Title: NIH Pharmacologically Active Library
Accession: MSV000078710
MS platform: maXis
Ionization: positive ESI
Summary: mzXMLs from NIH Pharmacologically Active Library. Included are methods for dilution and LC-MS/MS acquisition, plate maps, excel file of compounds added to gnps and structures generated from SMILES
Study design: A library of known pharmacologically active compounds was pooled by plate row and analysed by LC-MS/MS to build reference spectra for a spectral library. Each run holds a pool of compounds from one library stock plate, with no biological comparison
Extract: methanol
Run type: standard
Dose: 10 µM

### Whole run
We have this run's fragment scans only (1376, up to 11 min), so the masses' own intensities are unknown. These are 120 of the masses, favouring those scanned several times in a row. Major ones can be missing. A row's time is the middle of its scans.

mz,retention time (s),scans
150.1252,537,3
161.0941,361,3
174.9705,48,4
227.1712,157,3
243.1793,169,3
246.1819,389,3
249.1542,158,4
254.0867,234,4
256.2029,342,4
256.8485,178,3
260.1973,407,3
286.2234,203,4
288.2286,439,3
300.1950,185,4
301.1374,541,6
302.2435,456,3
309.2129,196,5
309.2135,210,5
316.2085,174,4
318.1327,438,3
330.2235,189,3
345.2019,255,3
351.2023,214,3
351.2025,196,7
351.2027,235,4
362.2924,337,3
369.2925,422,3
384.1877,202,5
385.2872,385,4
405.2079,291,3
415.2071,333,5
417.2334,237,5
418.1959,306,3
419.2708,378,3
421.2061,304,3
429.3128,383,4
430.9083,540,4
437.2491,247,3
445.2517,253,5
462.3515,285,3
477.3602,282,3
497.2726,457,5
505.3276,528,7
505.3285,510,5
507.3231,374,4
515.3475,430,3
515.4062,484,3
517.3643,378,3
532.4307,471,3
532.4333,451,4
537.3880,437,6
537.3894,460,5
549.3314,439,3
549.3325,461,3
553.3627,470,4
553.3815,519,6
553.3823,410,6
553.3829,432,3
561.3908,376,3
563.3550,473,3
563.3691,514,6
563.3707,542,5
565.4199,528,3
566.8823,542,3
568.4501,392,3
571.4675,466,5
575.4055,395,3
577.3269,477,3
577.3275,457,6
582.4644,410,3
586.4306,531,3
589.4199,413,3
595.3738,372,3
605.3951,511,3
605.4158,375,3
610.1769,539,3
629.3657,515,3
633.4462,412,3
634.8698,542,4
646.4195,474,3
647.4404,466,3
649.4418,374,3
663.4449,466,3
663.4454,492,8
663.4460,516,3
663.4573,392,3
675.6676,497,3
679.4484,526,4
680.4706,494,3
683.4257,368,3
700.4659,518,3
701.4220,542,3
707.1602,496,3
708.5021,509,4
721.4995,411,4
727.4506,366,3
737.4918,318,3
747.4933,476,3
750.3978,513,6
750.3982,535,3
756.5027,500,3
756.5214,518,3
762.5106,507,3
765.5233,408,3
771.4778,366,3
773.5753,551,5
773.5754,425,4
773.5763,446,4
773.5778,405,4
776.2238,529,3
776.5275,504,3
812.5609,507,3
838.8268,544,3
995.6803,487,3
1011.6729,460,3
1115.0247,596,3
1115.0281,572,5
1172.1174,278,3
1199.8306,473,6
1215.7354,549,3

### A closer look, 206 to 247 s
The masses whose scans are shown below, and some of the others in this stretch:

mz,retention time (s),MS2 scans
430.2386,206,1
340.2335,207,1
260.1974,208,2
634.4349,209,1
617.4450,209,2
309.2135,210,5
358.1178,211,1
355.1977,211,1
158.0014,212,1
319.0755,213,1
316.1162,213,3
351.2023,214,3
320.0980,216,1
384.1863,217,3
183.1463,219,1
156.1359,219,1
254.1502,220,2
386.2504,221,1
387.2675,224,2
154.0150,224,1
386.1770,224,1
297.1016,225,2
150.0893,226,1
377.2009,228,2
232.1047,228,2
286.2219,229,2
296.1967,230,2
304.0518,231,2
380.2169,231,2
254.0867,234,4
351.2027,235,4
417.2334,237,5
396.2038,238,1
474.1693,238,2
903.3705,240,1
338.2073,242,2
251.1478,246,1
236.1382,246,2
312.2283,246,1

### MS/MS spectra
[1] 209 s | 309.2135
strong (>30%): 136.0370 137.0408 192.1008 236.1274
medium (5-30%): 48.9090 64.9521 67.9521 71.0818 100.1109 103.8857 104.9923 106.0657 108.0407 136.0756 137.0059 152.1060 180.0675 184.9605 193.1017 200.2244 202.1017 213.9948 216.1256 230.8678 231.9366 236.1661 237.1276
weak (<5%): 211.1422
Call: [M+H]+ of C17H28N2O3; best candidate, uncertain: Oxybuprocaine, CCCCOc1cc(C(=O)OCCN(CC)CC)ccc1N.
Candidates for C17H28N2O3 [M+H]+, with the chance of each: Oxybuprocaine, CCCCOc1cc(C(=O)OCCN(CC)CC)ccc1N (0.56) | none of these (0.44)
Fragment ions: 100.1109 = C6H14N+ | 106.0657 = C7H8N+ | 136.0370 = C7H6NO2+ | 136.0756 = C8H10NO+ | 152.1060 = C9H14NO+ | 192.1008 = C11H14NO2+ | 211.1422 = C11H19N2O2+ | 236.1274 = C13H18NO3+ | 236.1661 = C14H22NO2+

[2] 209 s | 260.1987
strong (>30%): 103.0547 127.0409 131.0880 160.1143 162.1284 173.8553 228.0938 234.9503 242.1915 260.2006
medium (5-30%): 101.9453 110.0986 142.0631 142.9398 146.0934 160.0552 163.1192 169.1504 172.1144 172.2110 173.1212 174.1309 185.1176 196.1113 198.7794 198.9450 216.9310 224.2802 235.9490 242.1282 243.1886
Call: [M+H]+ of C17H25NO; best candidate, uncertain: Vesamicol, OC1CCCCC1N1CCC(c2ccccc2)CC1. Much of the strong signal is not assigned to this ion.

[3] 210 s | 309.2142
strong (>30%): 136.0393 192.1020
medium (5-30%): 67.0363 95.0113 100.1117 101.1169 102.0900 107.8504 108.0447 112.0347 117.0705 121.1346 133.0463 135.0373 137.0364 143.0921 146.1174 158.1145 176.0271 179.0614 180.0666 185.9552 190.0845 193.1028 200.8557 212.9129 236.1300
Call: [M+H]+ of C17H28N2O3; best candidate, uncertain: Oxybuprocaine, CCCCOc1cc(C(=O)OCCN(CC)CC)ccc1N. Likely class: Benzene and substituted derivatives.
Candidates for C17H28N2O3 [M+H]+, with the chance of each: Oxybuprocaine, CCCCOc1cc(C(=O)OCCN(CC)CC)ccc1N (0.62) | 2-(diethylamino)ethyl 3-amino-4-butoxybenzoate, CCCCOc1ccc(C(=O)OCCN(CC)CC)cc1N (0.09) | Metabutoxycaine, CCCCOc1c(N)cccc1C(=O)OCCN(CC)CC (0.09) | none of these (0.20)
Fragment ions: 95.0113 = C5H3O2+ | 100.1117 = C6H14N+ | 102.0900 = C5H12NO+ | 108.0447 = C6H6NO+ | 117.0705 = C9H9+ | 136.0393 = C7H6NO2+ | 146.1174 = C7H16NO2+ | 180.0666 = C9H10NO3+ | 192.1020 = C11H14NO2+ | 236.1300 = C13H18NO3+

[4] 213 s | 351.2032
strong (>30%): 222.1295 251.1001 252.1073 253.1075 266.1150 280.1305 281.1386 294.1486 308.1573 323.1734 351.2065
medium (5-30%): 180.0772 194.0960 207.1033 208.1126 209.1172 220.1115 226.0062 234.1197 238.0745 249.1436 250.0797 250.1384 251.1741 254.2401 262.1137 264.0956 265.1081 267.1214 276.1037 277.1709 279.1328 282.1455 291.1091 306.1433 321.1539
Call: [M+H]+ of C22H26N2O2; best candidate, uncertain: vinpocetine, CCOC(=O)C1=CC2(CC)CCCN3CCc4c(n1c1ccccc41)C32. Likely class: Eburnan-type alkaloids.
Candidates for C22H26N2O2 [M+H]+, with the chance of each: vinpocetine, CCOC(=O)C1=CC2(CC)CCCN3CCc4c(n1c1ccccc41)C32 (0.62) | CCOC(=O)C1=CC2C(CC)CCN3CCc4c(n1c1ccccc41)C23 (0.03) | none of these (0.35)
Fragment ions: 194.0960 = C14H12N+ | 208.1126 = C15H14N+ | 220.1115 = C16H14N+ | 222.1295 = C16H16N+ | 251.1741 = C14H23N2O2+ | 266.1150 = C17H16NO2+ | 277.1709 = C19H21N2+ | 280.1305 = C18H18NO2+ | 282.1455 = C18H20NO2+ | 294.1486 = C19H20NO2+ | 323.1734 = C20H23N2O2+ | 351.2065 = precursor

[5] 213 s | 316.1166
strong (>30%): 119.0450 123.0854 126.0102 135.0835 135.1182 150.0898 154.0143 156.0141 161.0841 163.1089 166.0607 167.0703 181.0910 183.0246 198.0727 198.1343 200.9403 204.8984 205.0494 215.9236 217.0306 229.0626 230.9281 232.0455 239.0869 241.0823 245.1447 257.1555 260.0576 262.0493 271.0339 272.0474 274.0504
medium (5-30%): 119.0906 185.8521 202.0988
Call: Best ion formula, uncertain: C19H19NNaS+. Another ion of the same compound would help confirm this. Much of the strong signal is not assigned to this ion.

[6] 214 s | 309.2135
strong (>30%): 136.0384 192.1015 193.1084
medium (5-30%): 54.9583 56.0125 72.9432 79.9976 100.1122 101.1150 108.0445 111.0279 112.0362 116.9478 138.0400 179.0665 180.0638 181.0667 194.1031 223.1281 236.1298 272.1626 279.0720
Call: [M+H]+ of C17H28N2O3; a weak lead is Oxybuprocaine, CCCCOc1cc(C(=O)OCCN(CC)CC)ccc1N or something close to it.
Candidates for C17H28N2O3 [M+H]+, with the chance of each: Oxybuprocaine, CCCCOc1cc(C(=O)OCCN(CC)CC)ccc1N (0.44) | 2-(diethylamino)ethyl 3-amino-4-butoxybenzoate, CCCCOc1ccc(C(=O)OCCN(CC)CC)cc1N (0.07) | Metabutoxycaine, CCCCOc1c(N)cccc1C(=O)OCCN(CC)CC (0.06) | none of these (0.43)
Fragment ions: 56.0125 = C2H2NO+ | 100.1122 = C6H14N+ | 108.0445 = C6H6NO+ | 136.0384 = C7H6NO2+ | 180.0638 = C9H10NO3+ | 192.1015 = C11H14NO2+ | 236.1298 = C13H18NO3+

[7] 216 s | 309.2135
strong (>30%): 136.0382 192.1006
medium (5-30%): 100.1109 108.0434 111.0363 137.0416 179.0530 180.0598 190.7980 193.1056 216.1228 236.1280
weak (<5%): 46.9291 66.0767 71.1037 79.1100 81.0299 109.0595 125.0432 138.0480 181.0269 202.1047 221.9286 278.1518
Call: [M+H]+ of C17H28N2O3; best candidate, uncertain: Oxybuprocaine, CCCCOc1cc(C(=O)OCCN(CC)CC)ccc1N.
Candidates for C17H28N2O3 [M+H]+, with the chance of each: Oxybuprocaine, CCCCOc1cc(C(=O)OCCN(CC)CC)ccc1N (0.57) | none of these (0.43)
Fragment ions: 100.1109 = C6H14N+ | 108.0434 = C6H6NO+ | 109.0595 = C2H9N2O3+ | 136.0382 = C7H6NO2+ | 192.1006 = C11H14NO2+ | 236.1280 = C13H18NO3+

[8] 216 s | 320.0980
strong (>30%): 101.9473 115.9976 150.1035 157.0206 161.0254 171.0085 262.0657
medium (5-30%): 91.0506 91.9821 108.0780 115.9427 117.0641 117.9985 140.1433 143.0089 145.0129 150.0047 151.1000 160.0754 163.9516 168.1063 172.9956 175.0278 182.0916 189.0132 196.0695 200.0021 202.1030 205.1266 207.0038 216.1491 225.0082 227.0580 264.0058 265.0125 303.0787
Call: Best ion formula, uncertain: C13H15ClN7O+. Much of the strong signal is not assigned to this ion.

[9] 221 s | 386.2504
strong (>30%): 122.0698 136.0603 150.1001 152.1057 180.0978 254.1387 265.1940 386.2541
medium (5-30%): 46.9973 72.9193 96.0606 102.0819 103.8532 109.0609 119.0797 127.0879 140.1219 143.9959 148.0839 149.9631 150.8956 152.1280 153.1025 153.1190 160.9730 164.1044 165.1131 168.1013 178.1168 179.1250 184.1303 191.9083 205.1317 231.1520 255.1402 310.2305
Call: [M+H]+ of C21H31N5O2; best candidate, uncertain: buspirone, O=C1CC2(CCCC2)CC(=O)N1CCCCN1CCN(c2ncccn2)CC1.
Candidates for C21H31N5O2 [M+H]+, with the chance of each: buspirone, O=C1CC2(CCCC2)CC(=O)N1CCCCN1CCN(c2ncccn2)CC1 (0.62) | none of these (0.38)
Fragment ions: 122.0698 = C6H8N3+ | 127.0879 = C6H11N2O+ | 136.0603 = C5H6N5+ | 152.1057 = C9H14NO+ | 153.1025 = C8H13N2O+ | 165.1131 = C8H13N4+ | 168.1013 = C9H14NO2+ | 205.1317 = C12H17N2O+ | 254.1387 = C14H16N5+ | 310.2305 = C20H28N3+ | 386.2541 = precursor

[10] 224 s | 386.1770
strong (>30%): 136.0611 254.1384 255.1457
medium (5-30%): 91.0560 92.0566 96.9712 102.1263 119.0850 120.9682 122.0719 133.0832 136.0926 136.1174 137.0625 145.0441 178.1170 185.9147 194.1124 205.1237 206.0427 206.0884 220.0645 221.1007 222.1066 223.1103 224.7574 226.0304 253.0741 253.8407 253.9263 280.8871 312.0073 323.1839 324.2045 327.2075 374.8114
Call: Best ion formula, uncertain: C19H30Cl2N3O+. Another ion of the same compound would help confirm this.
Fragment ions: 102.1263 = C6H16N+ | 119.0850 = C9H11+ | 220.0645 = C10H16Cl2N+ | 254.1384 = C13H21ClN3+ | 323.1839 = C18H28ClN2O+

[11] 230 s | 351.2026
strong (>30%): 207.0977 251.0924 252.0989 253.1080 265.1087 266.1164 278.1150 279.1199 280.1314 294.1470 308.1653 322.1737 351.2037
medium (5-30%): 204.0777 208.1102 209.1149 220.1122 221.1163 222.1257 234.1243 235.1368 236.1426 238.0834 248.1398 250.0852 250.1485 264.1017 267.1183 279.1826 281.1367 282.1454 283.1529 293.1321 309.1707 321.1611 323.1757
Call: Likely vinpocetine, CCOC(=O)C1=CC2(CC)CCCN3CCc4c(n1c1ccccc41)C32 or a close isomer (C22H26N2O2, [M+H]+).
Candidates for C22H26N2O2 [M+H]+, with the chance of each: vinpocetine, CCOC(=O)C1=CC2(CC)CCCN3CCc4c(n1c1ccccc41)C32 (0.30) | CCOC(=O)C1=CC2C(CC)CCN3CCc4c(n1c1ccccc41)C23 (0.04) | none of these (0.66)
Fragment ions: 204.0777 = C15H10N+ | 208.1102 = C15H14N+ | 220.1122 = C16H14N+ | 222.1257 = C16H16N+ | 234.1243 = C17H16N+ | 236.1426 = C17H18N+ | 238.0834 = C15H12NO2+ | 248.1398 = C18H18N+ | 250.0852 = C16H12NO2+ | 252.0989 = C16H14NO2+ | 264.1017 = C17H14NO2+ | 266.1164 = C17H16NO2+ | 278.1150 = C18H16NO2+ | 279.1826 = C19H23N2+ | 280.1314 = C18H18NO2+ | 282.1454 = C18H20NO2+ | 294.1470 = C19H20NO2+ | 308.1653 = C20H22NO2+ | 321.1611 = C20H21N2O2+ | 323.1757 = C20H23N2O2+ | 351.2037 = precursor

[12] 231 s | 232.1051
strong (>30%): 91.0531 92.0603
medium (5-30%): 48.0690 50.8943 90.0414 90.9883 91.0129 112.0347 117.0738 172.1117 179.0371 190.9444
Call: [M+H]+ of C12H13N3O2; a weak lead is Isocarboxazid, Cc1cc(C(=O)NNCc2ccccc2)no1 or something close to it.

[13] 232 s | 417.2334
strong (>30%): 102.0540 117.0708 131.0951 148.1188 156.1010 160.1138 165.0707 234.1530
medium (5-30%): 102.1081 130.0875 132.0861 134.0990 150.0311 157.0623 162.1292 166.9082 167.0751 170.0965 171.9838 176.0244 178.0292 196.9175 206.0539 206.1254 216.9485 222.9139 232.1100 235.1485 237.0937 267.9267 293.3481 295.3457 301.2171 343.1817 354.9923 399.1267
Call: Best ion formula, uncertain: C23H33N2O5+.

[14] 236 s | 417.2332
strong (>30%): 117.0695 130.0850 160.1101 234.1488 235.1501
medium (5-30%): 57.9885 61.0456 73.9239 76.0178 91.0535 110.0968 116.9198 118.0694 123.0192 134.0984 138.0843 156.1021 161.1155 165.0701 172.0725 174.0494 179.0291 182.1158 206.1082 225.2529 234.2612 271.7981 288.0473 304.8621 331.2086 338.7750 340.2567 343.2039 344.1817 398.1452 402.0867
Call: [M+H]+ of C23H32N2O5; a weak lead is ramipril, CCOC(=O)C(CCc1ccccc1)NC(C)C(=O)N1C(C(=O)O)CC2CCCC21 or something close to it.
Fragment ions: 91.0535 = C7H7+ | 110.0968 = C7H12N+ | 117.0695 = C9H9+ | 123.0192 = C5H3N2O2+ | 130.0850 = C6H12NO2+ | 156.1021 = C8H14NO2+ | 160.1101 = C11H14N+ | 165.0701 = C13H9+ | 182.1158 = C10H16NO2+ | 234.1488 = C14H20NO2+ | 235.1501 = C18H19+ | 343.2039 = C20H27N2O3+ | 344.1817 = C20H26NO4+

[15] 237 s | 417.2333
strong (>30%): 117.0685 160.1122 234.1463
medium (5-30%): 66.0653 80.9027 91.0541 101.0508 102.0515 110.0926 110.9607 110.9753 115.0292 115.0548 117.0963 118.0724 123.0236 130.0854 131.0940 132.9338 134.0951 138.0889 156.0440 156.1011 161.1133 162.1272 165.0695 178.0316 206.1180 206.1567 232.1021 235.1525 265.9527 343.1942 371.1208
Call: [M+H]+ of C23H32N2O5; a weak lead is ramipril, CCOC(=O)C(CCc1ccccc1)NC(C)C(=O)N1C(C(=O)O)CC2CCCC21 or something close to it.
Fragment ions: 91.0541 = C7H7+ | 115.0548 = C9H7+ | 117.0685 = C9H9+ | 130.0854 = C6H12NO2+ | 134.0951 = C9H12N+ | 156.0440 = C10H6NO+ | 156.1011 = C8H14NO2+ | 160.1122 = C11H14N+ | 162.1272 = C11H16N+ | 165.0695 = C13H9+ | 206.1180 = C12H16NO2+ | 234.1463 = C14H20NO2+

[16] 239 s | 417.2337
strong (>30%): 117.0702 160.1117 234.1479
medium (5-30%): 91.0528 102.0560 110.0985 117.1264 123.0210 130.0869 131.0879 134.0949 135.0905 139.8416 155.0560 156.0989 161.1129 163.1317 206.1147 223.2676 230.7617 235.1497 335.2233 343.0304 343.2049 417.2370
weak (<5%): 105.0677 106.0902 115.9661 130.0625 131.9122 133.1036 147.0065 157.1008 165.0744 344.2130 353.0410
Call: [M+H]+ of C23H32N2O5; a weak lead is ramipril, CCOC(=O)C(CCc1ccccc1)NC(C)C(=O)N1C(C(=O)O)CC2CCCC21 or something close to it. Likely class: Carboxylic acids and derivatives.
Fragment ions: 91.0528 = C7H7+ | 102.0560 = C4H8NO2+ | 105.0677 = C8H9+ | 117.0702 = C9H9+ | 117.1264 = C7H17O+ | 130.0869 = C6H12NO2+ | 134.0949 = C9H12N+ | 135.0905 = C8H11N2+ | 160.1117 = C11H14N+ | 163.1317 = C8H19O3+ | 165.0744 = C6H13O5+ | 234.1479 = C14H20NO2+ | 417.2370 = precursor

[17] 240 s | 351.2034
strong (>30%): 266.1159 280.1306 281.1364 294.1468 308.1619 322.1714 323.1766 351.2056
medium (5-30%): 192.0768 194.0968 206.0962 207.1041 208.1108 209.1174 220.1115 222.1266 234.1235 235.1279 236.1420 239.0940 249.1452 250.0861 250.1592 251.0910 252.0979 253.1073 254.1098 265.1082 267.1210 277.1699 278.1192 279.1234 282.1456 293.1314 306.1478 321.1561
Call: Likely vinpocetine, CCOC(=O)C1=CC2(CC)CCCN3CCc4c(n1c1ccccc41)C32 or a close isomer (C22H26N2O2, [M+H]+).
Candidates for C22H26N2O2 [M+H]+, with the chance of each: vinpocetine, CCOC(=O)C1=CC2(CC)CCCN3CCc4c(n1c1ccccc41)C32 (0.30) | CCOC(=O)C1=CC2C(CC)CCN3CCc4c(n1c1ccccc41)C23 (0.04) | none of these (0.66)
Fragment ions: 194.0968 = C14H12N+ | 206.0962 = C15H12N+ | 208.1108 = C15H14N+ | 220.1115 = C16H14N+ | 222.1266 = C16H16N+ | 236.1420 = C17H18N+ | 250.0861 = C16H12NO2+ | 250.1592 = C18H20N+ | 266.1159 = C17H16NO2+ | 277.1699 = C19H21N2+ | 278.1192 = C18H16NO2+ | 280.1306 = C18H18NO2+ | 282.1456 = C18H20NO2+ | 294.1468 = C19H20NO2+ | 306.1478 = C20H20NO2+ | 308.1619 = C20H22NO2+ | 321.1561 = C20H21N2O2+ | 323.1766 = C20H23N2O2+ | 351.2056 = precursor

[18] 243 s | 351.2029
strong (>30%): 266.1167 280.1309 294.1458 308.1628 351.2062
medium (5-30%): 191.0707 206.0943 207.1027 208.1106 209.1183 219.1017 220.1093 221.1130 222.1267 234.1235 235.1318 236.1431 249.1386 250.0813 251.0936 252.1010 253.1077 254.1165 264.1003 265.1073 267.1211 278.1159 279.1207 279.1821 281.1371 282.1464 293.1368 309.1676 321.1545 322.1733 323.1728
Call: Likely vinpocetine, CCOC(=O)C1=CC2(CC)CCCN3CCc4c(n1c1ccccc41)C32 or a close isomer (C22H26N2O2, [M+H]+).
Candidates for C22H26N2O2 [M+H]+, with the chance of each: vinpocetine, CCOC(=O)C1=CC2(CC)CCCN3CCc4c(n1c1ccccc41)C32 (0.31) | CCOC(=O)C1=CC2C(CC)CCN3CCc4c(n1c1ccccc41)C23 (0.04) | none of these (0.65)
Fragment ions: 206.0943 = C15H12N+ | 208.1106 = C15H14N+ | 220.1093 = C16H14N+ | 222.1267 = C16H16N+ | 236.1431 = C17H18N+ | 249.1386 = C17H17N2+ | 252.1010 = C16H14NO2+ | 254.1165 = C16H16NO2+ | 264.1003 = C17H14NO2+ | 266.1167 = C17H16NO2+ | 278.1159 = C18H16NO2+ | 279.1821 = C19H23N2+ | 280.1309 = C18H18NO2+ | 282.1464 = C18H20NO2+ | 294.1458 = C19H20NO2+ | 308.1628 = C20H22NO2+ | 323.1728 = C20H23N2O2+ | 351.2062 = precursor

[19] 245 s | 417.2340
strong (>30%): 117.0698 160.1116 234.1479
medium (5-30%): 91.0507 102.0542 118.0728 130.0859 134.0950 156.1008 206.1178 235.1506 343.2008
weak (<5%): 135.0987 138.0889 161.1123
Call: [M+H]+ of C23H32N2O5; a weak lead is ramipril, CCOC(=O)C(CCc1ccccc1)NC(C)C(=O)N1C(C(=O)O)CC2CCCC21 or something close to it. Likely class: Carboxylic acids and derivatives.
Fragment ions: 91.0507 = C2H7N2O2+ | 102.0542 = C4H8NO2+ | 117.0698 = C9H9+ | 130.0859 = C6H12NO2+ | 134.0950 = C9H12N+ | 156.1008 = C8H14NO2+ | 160.1116 = C11H14N+ | 206.1178 = C12H16NO2+ | 234.1479 = C14H20NO2+ | 343.2008 = C20H27N2O3+

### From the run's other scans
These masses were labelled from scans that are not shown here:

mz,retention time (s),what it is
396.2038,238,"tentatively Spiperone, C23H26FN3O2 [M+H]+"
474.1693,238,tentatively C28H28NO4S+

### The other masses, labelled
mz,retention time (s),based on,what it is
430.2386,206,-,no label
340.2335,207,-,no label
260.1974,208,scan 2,"tentatively Vesamicol, C17H25NO [M+H]+ (the spectrum may be mixed)"
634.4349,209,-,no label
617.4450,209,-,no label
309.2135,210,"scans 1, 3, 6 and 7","tentatively Oxybuprocaine, C17H28N2O3 [M+H]+"
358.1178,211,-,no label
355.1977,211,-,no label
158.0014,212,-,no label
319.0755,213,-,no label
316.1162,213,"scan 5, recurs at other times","tentatively C19H19NNaS+ (the spectrum may be mixed) (perhaps background, or a peak's tail)"
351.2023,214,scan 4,"tentatively vinpocetine, C22H26N2O2 [M+H]+"
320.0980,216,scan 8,tentatively C13H15ClN7O+ (the spectrum may be mixed)
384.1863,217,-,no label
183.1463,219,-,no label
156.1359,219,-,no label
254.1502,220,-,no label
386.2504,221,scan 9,"tentatively buspirone, C21H31N5O2 [M+H]+"
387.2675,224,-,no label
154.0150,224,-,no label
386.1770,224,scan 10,tentatively C19H30Cl2N3O+
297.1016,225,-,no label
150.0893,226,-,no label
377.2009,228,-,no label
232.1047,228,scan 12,"tentatively Isocarboxazid or an isomer, C12H13N3O2 [M+H]+"
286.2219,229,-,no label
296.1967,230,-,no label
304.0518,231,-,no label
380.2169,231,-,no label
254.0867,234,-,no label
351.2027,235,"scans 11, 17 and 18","likely vinpocetine or an isomer, C22H26N2O2 [M+H]+"
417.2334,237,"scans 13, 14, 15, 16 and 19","tentatively ramipril or an isomer, C23H32N2O5 [M+H]+"
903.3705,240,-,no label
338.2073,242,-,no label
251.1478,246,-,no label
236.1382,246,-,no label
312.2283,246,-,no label